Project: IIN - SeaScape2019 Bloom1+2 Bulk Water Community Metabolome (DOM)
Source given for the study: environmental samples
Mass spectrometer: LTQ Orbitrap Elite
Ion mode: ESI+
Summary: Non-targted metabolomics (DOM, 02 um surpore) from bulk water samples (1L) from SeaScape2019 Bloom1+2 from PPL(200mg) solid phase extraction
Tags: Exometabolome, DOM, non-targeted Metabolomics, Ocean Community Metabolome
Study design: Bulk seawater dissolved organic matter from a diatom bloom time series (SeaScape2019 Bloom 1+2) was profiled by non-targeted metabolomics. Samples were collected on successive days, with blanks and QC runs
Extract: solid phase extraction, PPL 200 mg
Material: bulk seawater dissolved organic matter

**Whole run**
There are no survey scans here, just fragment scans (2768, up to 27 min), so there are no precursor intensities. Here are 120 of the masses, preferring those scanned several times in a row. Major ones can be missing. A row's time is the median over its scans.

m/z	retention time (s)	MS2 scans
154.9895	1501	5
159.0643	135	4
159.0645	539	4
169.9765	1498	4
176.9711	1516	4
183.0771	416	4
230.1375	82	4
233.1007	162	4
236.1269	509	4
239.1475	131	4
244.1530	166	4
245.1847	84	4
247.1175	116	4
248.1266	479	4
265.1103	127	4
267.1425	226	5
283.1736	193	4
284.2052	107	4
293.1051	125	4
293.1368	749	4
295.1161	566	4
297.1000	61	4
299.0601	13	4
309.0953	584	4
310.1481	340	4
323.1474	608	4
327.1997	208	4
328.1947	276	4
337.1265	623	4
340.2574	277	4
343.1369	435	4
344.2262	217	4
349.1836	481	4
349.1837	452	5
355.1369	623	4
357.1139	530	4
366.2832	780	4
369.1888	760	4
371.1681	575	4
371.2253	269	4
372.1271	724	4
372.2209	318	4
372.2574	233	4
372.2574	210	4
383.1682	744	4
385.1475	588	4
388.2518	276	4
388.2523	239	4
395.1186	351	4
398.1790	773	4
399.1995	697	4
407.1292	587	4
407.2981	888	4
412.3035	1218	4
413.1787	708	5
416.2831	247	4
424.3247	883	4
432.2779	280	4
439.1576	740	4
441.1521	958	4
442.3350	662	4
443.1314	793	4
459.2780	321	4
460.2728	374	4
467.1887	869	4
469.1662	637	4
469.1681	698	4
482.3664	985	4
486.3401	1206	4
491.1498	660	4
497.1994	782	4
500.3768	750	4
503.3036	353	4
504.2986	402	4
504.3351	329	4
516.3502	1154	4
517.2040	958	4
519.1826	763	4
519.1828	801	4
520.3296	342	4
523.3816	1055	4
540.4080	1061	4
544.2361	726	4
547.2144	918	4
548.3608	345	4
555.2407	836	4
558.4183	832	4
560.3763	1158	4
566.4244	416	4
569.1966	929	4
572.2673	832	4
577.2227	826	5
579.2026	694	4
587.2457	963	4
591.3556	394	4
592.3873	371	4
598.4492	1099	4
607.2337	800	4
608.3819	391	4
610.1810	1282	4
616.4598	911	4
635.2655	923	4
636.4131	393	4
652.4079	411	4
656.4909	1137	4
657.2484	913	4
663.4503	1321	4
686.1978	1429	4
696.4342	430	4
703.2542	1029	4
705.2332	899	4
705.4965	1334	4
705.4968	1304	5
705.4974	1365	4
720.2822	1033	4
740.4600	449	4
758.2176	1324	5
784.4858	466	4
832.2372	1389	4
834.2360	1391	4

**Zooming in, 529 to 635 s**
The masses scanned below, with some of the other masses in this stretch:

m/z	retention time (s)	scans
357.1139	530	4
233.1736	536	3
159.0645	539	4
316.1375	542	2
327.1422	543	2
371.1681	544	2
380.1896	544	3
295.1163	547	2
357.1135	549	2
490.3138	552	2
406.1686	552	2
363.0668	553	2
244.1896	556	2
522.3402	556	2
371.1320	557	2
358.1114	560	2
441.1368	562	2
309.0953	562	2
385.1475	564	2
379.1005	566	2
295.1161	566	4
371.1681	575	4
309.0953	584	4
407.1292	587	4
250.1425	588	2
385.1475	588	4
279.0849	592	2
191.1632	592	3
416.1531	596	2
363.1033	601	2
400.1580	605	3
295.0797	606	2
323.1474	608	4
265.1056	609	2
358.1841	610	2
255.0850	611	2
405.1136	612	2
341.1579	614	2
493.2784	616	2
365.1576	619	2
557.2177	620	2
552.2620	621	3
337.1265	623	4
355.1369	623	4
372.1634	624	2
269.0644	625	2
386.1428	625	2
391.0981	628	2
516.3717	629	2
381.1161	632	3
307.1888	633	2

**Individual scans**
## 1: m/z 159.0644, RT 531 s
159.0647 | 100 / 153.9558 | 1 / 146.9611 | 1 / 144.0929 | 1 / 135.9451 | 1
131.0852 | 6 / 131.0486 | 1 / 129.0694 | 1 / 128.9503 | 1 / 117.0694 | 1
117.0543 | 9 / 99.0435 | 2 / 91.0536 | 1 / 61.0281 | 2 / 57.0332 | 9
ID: Best ion formula, uncertain: C7H11O4+.
Structure candidates, most likely first: Glyceryl diacetate, CC(=O)OCC(CO)OC(C)=O as [M+H-H2O]+ 0.07 | 2-acetyloxyprop-1-enyl acetate, CC(=O)OC=C(C)OC(C)=O as [M+H]+ 0.05 | (3-acetyloxy-2-hydroxypropyl) acetate, CC(=O)OCC(O)COC(C)=O as [M+H-H2O]+ 0.04 | none of these 0.84
Peak assignments: 57.0332: C3H5O+ | 61.0281: C2H5O2+ (loss of C5H6O2) | 99.0435: C5H7O2+ (loss of C2H4O2) | 117.0543: C5H9O3+ (loss of C2H2O) | 159.0647: C7H11O4+ (precursor)

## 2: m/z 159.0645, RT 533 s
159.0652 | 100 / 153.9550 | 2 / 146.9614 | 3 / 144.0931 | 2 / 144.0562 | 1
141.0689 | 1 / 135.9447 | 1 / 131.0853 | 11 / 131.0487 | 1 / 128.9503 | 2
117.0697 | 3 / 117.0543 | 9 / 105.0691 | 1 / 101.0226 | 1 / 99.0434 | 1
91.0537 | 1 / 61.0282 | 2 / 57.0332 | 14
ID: C7H11O4+; most likely C7H10O4 as [M+H]+. No structure assigned.
Structure candidates, most likely first: Glyceryl diacetate, CC(=O)OCC(CO)OC(C)=O as [M+H-H2O]+ 0.07 | 2-acetyloxyprop-1-enyl acetate, CC(=O)OC=C(C)OC(C)=O as [M+H]+ 0.05 | (3-acetyloxy-2-hydroxypropyl) acetate, CC(=O)OCC(O)COC(C)=O as [M+H-H2O]+ 0.04 | none of these 0.84
Peak assignments: 57.0332: C3H5O+ | 61.0282: C2H5O2+ (loss of C5H6O2) | 99.0434: C5H7O2+ (loss of C2H4O2) | 101.0226: C4H5O3+ (loss of C3H6O) | 117.0543: C5H9O3+ (loss of C2H2O) | 159.0652: C7H11O4+ (precursor)

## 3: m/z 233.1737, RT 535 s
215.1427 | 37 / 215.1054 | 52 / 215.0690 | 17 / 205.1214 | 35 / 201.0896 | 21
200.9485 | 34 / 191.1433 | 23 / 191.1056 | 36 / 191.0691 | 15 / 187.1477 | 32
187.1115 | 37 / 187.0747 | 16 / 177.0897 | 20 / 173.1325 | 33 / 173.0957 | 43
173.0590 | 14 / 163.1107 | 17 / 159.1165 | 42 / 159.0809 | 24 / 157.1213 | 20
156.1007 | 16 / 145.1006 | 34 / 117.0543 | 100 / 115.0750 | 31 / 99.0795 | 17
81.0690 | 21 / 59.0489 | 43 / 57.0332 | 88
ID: C12H25O4+; most likely C12H24O4 as [M+H]+. No structure assigned.

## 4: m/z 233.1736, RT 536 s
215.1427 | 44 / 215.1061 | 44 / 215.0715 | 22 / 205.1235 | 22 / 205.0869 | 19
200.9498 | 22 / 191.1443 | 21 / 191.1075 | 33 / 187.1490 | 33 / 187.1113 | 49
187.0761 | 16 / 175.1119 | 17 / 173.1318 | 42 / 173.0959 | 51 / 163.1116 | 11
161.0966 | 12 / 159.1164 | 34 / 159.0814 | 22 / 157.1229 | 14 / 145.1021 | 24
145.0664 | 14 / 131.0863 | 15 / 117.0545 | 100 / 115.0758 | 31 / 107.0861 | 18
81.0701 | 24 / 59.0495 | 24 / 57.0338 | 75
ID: C12H25O4+; most likely C12H24O4 as [M+H]+. No structure assigned.

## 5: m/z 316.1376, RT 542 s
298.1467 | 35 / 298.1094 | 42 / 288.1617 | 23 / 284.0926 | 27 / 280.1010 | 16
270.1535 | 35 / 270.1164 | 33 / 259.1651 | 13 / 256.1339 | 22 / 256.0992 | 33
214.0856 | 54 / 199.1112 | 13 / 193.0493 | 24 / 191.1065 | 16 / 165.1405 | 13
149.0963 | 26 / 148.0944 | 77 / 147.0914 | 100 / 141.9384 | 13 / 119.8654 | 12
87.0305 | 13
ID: The ion is C14H22NO7+. A better scan would help confirm this.

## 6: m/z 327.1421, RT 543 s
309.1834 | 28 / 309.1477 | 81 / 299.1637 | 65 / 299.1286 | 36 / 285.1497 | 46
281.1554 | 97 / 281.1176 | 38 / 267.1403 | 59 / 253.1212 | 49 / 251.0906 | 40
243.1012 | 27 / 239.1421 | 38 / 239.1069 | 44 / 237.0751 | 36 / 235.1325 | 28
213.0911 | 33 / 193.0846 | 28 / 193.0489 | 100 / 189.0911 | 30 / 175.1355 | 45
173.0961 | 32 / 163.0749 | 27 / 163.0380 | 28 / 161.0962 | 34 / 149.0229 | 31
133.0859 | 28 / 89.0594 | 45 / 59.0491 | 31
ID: Best ion formula, uncertain: C16H23O7+.
Peak assignments: 59.0491: C3H7O+ | 89.0594: C4H9O2+ | 133.0859: C6H13O3+ | 149.0229: C8H5O3+ | 161.0962: C11H13O+ | 163.0380: C9H7O3+ | 163.0749: C10H11O2+ | 173.0961: C12H13O+ | 189.0911: C12H13O2+ | 193.0489: C10H9O4+ | 193.0846: C11H13O3+ | 213.0911: C14H13O2+ | 235.1325: C14H19O3+ (loss of C2H4O4) | 237.0751: C12H13O5+ (loss of C4H10O2) | 243.1012: C15H15O3+ | 251.0906: C13H15O5+ (loss of C3H8O2)

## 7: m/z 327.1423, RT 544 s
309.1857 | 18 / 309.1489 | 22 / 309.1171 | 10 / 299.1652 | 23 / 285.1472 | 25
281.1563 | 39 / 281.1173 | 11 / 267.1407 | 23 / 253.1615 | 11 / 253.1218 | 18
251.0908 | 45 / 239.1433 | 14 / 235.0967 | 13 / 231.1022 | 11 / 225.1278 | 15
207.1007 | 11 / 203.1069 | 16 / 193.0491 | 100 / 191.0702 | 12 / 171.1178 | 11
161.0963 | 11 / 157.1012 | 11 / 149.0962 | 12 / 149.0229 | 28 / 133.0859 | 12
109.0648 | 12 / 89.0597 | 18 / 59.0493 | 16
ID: C16H23O7+; most likely C16H22O7 as [M+H]+. No structure assigned. Class: Benzene and substituted derivatives.
Peak assignments: 59.0493: C3H7O+ | 89.0597: C4H9O2+ | 109.0648: C7H9O+ | 133.0859: C6H13O3+ | 149.0229: C8H5O3+ | 149.0962: C10H13O+ | 157.1012: C12H13+ | 161.0963: C11H13O+ | 191.0702: C11H11O3+ | 193.0491: C10H9O4+ | 203.1069: C13H15O2+ | 207.1007: C12H15O3+ | 235.0967: C13H15O4+ (loss of C3H8O3) | 251.0908: C13H15O5+ (loss of C3H8O2)

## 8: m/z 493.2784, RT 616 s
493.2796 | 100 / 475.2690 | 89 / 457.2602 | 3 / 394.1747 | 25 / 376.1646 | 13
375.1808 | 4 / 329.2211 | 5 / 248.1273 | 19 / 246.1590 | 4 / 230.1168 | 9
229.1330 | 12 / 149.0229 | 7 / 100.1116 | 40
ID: C28H37N4O4+; most likely C28H36N4O4 as [M+H]+. No structure assigned. Class: Benzene and substituted derivatives.
Structure candidates for C28H36N4O4 [M+H]+, most likely first: O=C1NCCCCCCNC(=O)c2cccc(c2)C(=O)NCCCCCCNC(=O)c2cccc1c2 0.22 | O=C1NCCCCCCNC(=O)c2ccc(cc2)C(=O)NCCCCCCNC(=O)c2ccc1cc2 0.06 | none of these 0.72
Peak assignments: 100.1116: C6H14N+ | 149.0229: C8H5O3+ | 229.1330: C14H17N2O+ | 230.1168: C14H16NO2+ | 246.1590: C14H20N3O+ | 248.1273: C14H18NO3+ | 329.2211: C20H29N2O2+ | 375.1808: C22H23N4O2+ | 376.1646: C22H22N3O3+ | 394.1747: C22H24N3O4+ (loss of C6H13N) | 475.2690: C28H35N4O3+ (loss of H2O) | 493.2796: C28H37N4O4+ (precursor)

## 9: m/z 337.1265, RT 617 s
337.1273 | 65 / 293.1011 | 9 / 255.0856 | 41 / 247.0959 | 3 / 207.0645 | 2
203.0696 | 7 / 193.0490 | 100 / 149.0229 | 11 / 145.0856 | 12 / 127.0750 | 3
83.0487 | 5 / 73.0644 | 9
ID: Best ion formula, uncertain: C17H21O7+.
Peak assignments: 73.0644: C4H9O+ | 83.0487: C5H7O+ | 145.0856: C7H13O3+ | 149.0229: C8H5O3+ | 193.0490: C10H9O4+ | 203.0696: C12H11O3+ | 255.0856: C12H15O6+ (loss of C5H6O) | 293.1011: C15H17O6+ (loss of C2H4O) | 337.1273: C17H21O7+ (precursor)

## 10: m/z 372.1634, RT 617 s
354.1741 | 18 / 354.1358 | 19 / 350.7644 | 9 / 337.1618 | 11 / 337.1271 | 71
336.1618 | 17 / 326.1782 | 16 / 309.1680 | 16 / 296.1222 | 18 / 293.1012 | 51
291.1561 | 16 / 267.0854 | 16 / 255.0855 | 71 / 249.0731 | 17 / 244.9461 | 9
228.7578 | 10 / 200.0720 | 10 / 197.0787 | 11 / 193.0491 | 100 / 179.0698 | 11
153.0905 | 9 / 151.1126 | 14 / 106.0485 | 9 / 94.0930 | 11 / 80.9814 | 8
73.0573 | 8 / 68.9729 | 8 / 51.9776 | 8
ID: Best ion formula, uncertain: C17H26NO8+. A better scan would help confirm this.
Peak assignments: 153.0905: C9H13O2+ | 179.0698: C10H11O3+ | 193.0491: C10H9O4+ | 255.0855: C12H15O6+ | 267.0854: C13H15O6+ | 293.1012: C15H17O6+ | 337.1271: C17H21O7+ (loss of H2O + NH3)

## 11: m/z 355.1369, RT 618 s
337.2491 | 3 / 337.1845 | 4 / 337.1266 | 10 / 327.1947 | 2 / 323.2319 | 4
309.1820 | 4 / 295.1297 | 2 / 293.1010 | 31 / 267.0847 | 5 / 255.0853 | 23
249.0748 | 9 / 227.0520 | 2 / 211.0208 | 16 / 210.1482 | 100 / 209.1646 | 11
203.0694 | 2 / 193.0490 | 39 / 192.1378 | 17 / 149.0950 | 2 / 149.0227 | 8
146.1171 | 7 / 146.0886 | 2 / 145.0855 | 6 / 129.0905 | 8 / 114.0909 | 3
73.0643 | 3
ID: Best ion formula, uncertain: C17H23O8+. This ion alone may not settle the call.

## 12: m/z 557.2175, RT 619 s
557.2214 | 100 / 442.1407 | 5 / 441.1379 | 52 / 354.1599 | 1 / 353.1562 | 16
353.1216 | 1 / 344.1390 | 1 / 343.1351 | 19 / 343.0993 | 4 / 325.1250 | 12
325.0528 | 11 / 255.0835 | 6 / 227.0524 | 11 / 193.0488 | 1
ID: C24H38NaO13+; most likely C24H38O13 as [M+Na]+. No structure assigned.
Peak assignments: 227.0524: C8H12NaO6+ | 255.0835: C10H16NaO6+ | 325.0528: C12H14NaO9+ | 325.1250: C14H22NaO7+ | 343.0993: C13H20NaO9+ | 343.1351: C14H24NaO8+ | 353.1562: C16H26NaO7+ | 557.2214: C24H38NaO13+ (precursor)

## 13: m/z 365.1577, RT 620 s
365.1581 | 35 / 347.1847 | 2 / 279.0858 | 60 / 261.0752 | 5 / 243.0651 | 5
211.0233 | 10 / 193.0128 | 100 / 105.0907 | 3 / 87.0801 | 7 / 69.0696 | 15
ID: Best ion formula, uncertain: C19H25O7+.
Peak assignments: 69.0696: C5H9+ | 87.0801: C5H11O+ | 193.0128: C9H5O5+ | 211.0233: C9H7O6+ | 261.0752: C14H13O5+ | 279.0858: C14H15O6+ (loss of C5H10O) | 365.1581: C19H25O7+ (precursor)

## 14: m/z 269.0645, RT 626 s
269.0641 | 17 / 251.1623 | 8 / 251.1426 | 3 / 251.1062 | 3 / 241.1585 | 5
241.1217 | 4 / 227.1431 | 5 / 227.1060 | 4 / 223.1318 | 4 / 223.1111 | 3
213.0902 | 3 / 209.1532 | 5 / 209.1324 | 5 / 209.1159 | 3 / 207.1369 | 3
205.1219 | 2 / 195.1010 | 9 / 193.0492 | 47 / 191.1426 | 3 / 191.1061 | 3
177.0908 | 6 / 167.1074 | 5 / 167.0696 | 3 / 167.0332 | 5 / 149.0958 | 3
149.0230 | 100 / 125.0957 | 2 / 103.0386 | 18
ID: C12H13O7+; most likely C12H12O7 as [M+H]+. No structure assigned.
Peak assignments: 103.0386: C4H7O3+ | 149.0230: C8H5O3+ | 167.0332: C8H7O4+ | 193.0492: C10H9O4+ (loss of C2H4O3) | 269.0641: C12H13O7+ (precursor)

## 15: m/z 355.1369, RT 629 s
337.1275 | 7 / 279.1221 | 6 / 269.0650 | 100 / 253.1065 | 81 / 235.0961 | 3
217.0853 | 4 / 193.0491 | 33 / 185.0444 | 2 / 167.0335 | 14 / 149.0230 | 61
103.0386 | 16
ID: C17H23O8+; most likely C17H22O8 as [M+H]+. No structure assigned. Class: Benzene and substituted derivatives.
Peak assignments: 103.0386: C4H7O3+ | 149.0230: C8H5O3+ | 167.0335: C8H7O4+ | 193.0491: C10H9O4+ | 253.1065: C13H17O5+ | 269.0650: C12H13O7+ (loss of C5H10O) | 279.1221: C15H19O5+ (loss of C2H4O3) | 337.1275: C17H21O7+ (loss of H2O)

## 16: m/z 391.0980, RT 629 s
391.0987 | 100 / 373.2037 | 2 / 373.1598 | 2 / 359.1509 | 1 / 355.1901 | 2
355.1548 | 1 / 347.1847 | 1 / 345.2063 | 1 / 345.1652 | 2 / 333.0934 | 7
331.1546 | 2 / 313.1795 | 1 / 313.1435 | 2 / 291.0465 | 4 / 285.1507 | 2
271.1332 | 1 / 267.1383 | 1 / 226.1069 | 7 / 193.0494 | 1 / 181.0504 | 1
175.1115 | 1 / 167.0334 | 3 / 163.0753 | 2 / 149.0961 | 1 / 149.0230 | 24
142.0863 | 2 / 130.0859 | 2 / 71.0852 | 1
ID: Best ion formula, uncertain: C17H20NaO9+. Class: Benzene and substituted derivatives. This ion alone may not settle the call.
Peak assignments: 71.0852: C5H11+ | 149.0230: C8H5O3+ | 149.0961: C10H13O+ | 163.0753: C10H11O2+ | 167.0334: C8H7O4+ | 175.1115: C12H15O+ | 193.0494: C10H9O4+ | 291.0465: C12H12NaO7+ | 333.0934: C15H18NaO7+ (loss of C2H2O2) | 391.0987: C17H20NaO9+ (precursor)

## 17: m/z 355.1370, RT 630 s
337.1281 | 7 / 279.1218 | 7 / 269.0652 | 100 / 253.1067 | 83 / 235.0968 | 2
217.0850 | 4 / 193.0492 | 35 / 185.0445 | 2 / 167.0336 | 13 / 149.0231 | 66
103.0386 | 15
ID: C17H23O8+; most likely C17H22O8 as [M+H]+. No structure assigned. Class: Benzene and substituted derivatives.
Peak assignments: 103.0386: C4H7O3+ | 149.0231: C8H5O3+ | 167.0336: C8H7O4+ | 193.0492: C10H9O4+ | 253.1067: C13H17O5+ | 269.0652: C12H13O7+ (loss of C5H10O) | 279.1218: C15H19O5+ (loss of C2H4O3) | 337.1281: C17H21O7+ (loss of H2O)

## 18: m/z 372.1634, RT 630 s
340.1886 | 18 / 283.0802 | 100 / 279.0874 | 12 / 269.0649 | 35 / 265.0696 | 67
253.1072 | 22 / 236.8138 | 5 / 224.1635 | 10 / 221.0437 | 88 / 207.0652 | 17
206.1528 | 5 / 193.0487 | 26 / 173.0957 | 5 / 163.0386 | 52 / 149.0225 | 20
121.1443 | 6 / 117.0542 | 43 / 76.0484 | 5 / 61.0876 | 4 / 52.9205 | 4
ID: Elutes with scan 15, and together they fit one molecule, C17H22O8, as [M+H]+ there and [M+NH4]+ here. So this ion is probably C17H26NO8+.
Peak assignments: 117.0542: C5H9O3+ | 149.0225: C8H5O3+ | 163.0386: C9H7O3+ | 173.0957: C12H13O+ | 193.0487: C10H9O4+ | 206.1528: C13H20NO+ | 207.0652: C11H11O4+ | 224.1635: C13H22NO2+ | 269.0649: C12H13O7+ | 283.0802: C13H15O7+ (loss of C4H11NO)

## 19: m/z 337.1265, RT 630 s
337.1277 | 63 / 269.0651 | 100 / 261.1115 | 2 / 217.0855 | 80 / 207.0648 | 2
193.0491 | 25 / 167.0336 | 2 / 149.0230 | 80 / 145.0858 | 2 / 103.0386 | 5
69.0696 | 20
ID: Comes out with scan 15, and together they fit one molecule, C17H22O8, as [M+H]+ there and [M+H-H2O]+ here. The ion is then C17H21O7+.
Peak assignments: 69.0696: C5H9+ | 103.0386: C4H7O3+ | 149.0230: C8H5O3+ | 193.0491: C10H9O4+ | 217.0855: C13H13O3+ | 269.0651: C12H13O7+ (loss of C5H8) | 337.1277: C17H21O7+ (precursor)

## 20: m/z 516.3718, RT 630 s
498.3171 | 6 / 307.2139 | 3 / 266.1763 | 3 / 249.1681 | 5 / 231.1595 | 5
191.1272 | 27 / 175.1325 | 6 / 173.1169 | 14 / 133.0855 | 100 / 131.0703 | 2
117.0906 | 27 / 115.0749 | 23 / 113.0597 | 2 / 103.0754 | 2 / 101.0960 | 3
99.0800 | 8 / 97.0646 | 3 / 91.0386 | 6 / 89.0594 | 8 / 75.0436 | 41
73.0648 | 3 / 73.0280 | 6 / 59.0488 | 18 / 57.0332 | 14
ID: C24H54NO10+; most likely C24H50O10 as [M+NH4]+. No structure assigned.
Peak assignments: 57.0332: C3H5O+ | 59.0488: C3H7O+ | 73.0280: C3H5O2+ | 75.0436: C3H7O2+ | 89.0594: C4H9O2+ | 91.0386: C3H7O3+ | 99.0800: C6H11O+ | 115.0749: C6H11O2+ | 117.0906: C6H13O2+ | 133.0855: C6H13O3+ | 173.1169: C9H17O3+ | 175.1325: C9H19O3+ | 191.1272: C9H19O4+ | 249.1681: C12H25O5+

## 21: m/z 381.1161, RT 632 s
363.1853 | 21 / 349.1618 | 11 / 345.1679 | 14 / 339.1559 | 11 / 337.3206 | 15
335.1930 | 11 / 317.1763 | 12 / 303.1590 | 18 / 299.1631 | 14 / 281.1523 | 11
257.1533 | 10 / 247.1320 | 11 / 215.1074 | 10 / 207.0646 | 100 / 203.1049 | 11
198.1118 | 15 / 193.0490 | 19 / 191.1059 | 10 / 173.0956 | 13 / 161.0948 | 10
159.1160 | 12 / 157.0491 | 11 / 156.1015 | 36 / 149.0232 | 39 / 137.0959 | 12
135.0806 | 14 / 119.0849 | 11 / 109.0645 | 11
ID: Best ion formula, uncertain: C18H21O9+.
Peak assignments: 109.0645: C7H9O+ | 119.0849: C9H11+ | 135.0806: C9H11O+ | 137.0959: C9H13O+ | 149.0232: C8H5O3+ | 157.0491: C7H9O4+ | 159.1160: C12H15+ | 161.0948: C11H13O+ | 173.0956: C12H13O+ | 191.1059: C12H15O2+ | 193.0490: C10H9O4+ | 207.0646: C11H11O4+ | 247.1320: C15H19O3+

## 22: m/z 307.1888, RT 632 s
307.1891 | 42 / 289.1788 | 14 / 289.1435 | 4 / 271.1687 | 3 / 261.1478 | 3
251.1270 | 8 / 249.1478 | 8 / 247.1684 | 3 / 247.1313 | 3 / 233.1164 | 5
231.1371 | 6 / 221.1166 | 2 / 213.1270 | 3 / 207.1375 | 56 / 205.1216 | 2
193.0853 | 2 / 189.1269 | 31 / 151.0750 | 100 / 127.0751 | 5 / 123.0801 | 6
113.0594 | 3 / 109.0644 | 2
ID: The ion is C18H27O4+.
Peak assignments: 123.0801: C8H11O+ | 127.0751: C7H11O2+ | 151.0750: C9H11O2+ | 189.1269: C13H17O+ | 207.1375: C13H19O2+ | 231.1371: C15H19O2+ (loss of C3H8O2) | 233.1164: C14H17O3+ (loss of C4H10O) | 249.1478: C15H21O3+ (loss of C3H6O) | 251.1270: C14H19O4+ (loss of C4H8) | 289.1788: C18H25O3+ (loss of H2O) | 307.1891: C18H27O4+ (precursor)

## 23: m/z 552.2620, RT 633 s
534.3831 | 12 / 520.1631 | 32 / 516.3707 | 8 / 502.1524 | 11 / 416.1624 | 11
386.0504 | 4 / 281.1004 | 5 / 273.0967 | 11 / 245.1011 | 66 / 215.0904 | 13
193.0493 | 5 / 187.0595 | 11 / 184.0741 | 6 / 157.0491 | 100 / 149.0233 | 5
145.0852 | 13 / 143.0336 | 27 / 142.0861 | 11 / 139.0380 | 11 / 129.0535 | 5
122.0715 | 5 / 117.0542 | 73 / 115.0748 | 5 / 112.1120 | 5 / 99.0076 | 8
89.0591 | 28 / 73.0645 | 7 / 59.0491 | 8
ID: This mass peaks at the same time as that of scan 12, and the two masses fit one molecule, C24H38O13, as [M+Na]+ there and [M+NH4]+ here. So this ion is probably C24H42NO13+.
Peak assignments: 59.0491: C3H7O+ | 73.0645: C4H9O+ | 89.0591: C4H9O2+ | 99.0076: C4H3O3+ | 115.0748: C6H11O2+ | 117.0542: C5H9O3+ | 129.0535: C6H9O3+ | 139.0380: C7H7O3+ | 143.0336: C6H7O4+ | 145.0852: C7H13O3+ | 149.0233: C8H5O3+ | 157.0491: C7H9O4+ | 187.0595: C8H11O5+ | 193.0493: C10H9O4+ | 215.0904: C10H15O5+ | 245.1011: C11H17O6+ | 273.0967: C12H17O7+ | 281.1004: C14H17O6+

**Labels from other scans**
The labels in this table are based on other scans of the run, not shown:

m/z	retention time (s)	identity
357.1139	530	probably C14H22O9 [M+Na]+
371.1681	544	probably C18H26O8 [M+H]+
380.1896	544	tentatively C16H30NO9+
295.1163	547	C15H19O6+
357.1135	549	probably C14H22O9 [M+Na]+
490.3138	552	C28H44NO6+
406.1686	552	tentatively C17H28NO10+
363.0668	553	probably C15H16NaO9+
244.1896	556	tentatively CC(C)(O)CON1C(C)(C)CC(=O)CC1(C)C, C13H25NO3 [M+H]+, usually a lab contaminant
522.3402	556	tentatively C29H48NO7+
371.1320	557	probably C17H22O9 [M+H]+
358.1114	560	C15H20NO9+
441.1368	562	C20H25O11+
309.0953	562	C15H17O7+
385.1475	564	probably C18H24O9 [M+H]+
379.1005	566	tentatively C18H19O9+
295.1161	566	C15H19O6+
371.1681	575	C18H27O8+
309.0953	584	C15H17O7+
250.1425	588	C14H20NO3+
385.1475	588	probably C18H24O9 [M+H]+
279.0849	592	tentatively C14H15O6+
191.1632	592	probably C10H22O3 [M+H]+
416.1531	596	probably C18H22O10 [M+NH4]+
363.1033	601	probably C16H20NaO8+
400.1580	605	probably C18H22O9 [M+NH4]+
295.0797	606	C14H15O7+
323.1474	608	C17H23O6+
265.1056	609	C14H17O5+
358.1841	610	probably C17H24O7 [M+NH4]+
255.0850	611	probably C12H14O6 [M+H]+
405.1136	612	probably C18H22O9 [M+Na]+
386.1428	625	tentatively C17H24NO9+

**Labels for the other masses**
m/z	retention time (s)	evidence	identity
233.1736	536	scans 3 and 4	probably C12H24O4 [M+H]+
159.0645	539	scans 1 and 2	probably C7H10O4 [M+H]+
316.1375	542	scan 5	probably C14H22NO7+
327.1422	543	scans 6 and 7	probably C16H22O7 [M+H]+
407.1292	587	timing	probably [M+Na]+ of the molecule that gives 385.1475 (C18H24O9)
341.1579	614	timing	probably [M+H]+ of the molecule that gives 358.1841 (C17H24O7)
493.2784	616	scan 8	probably C28H36N4O4 [M+H]+
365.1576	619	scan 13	tentatively C19H25O7+
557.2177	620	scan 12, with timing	probably [M+Na]+ of the molecule that gives 552.2620 (C24H38O13)
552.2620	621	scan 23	probably C24H38O13 [M+NH4]+
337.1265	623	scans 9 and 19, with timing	probably [M+H-H2O]+ of the molecule that gives 355.1369 (C17H22O8)
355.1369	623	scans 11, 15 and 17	probably C17H22O8 [M+H]+
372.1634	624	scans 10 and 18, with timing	probably [M+NH4]+ of the molecule that gives 355.1369 (C17H22O8)
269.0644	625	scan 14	probably C12H12O7 [M+H]+
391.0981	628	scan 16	tentatively C17H20NaO9+
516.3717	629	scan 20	probably C24H50O10 [M+NH4]+
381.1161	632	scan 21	tentatively C18H21O9+
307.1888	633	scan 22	C18H27O4+

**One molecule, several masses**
- At 588 s, 2 masses probably come from one molecule, C18H24O9: 385.1475 [M+H]+ and 407.1292 [M+Na]+.
- At 610 s, 2 masses probably come from one molecule, C17H24O7: 358.1841 [M+NH4]+ and 341.1579 [M+H]+.
- At 621 s, 2 masses probably come from one molecule, C24H38O13: 552.2620 [M+NH4]+ and 557.2177 [M+Na]+.
- At 623 s, 3 masses probably come from one molecule, C17H22O8: 355.1369 [M+H]+, 372.1634 [M+NH4]+ and 337.1265 [M+H-H2O]+.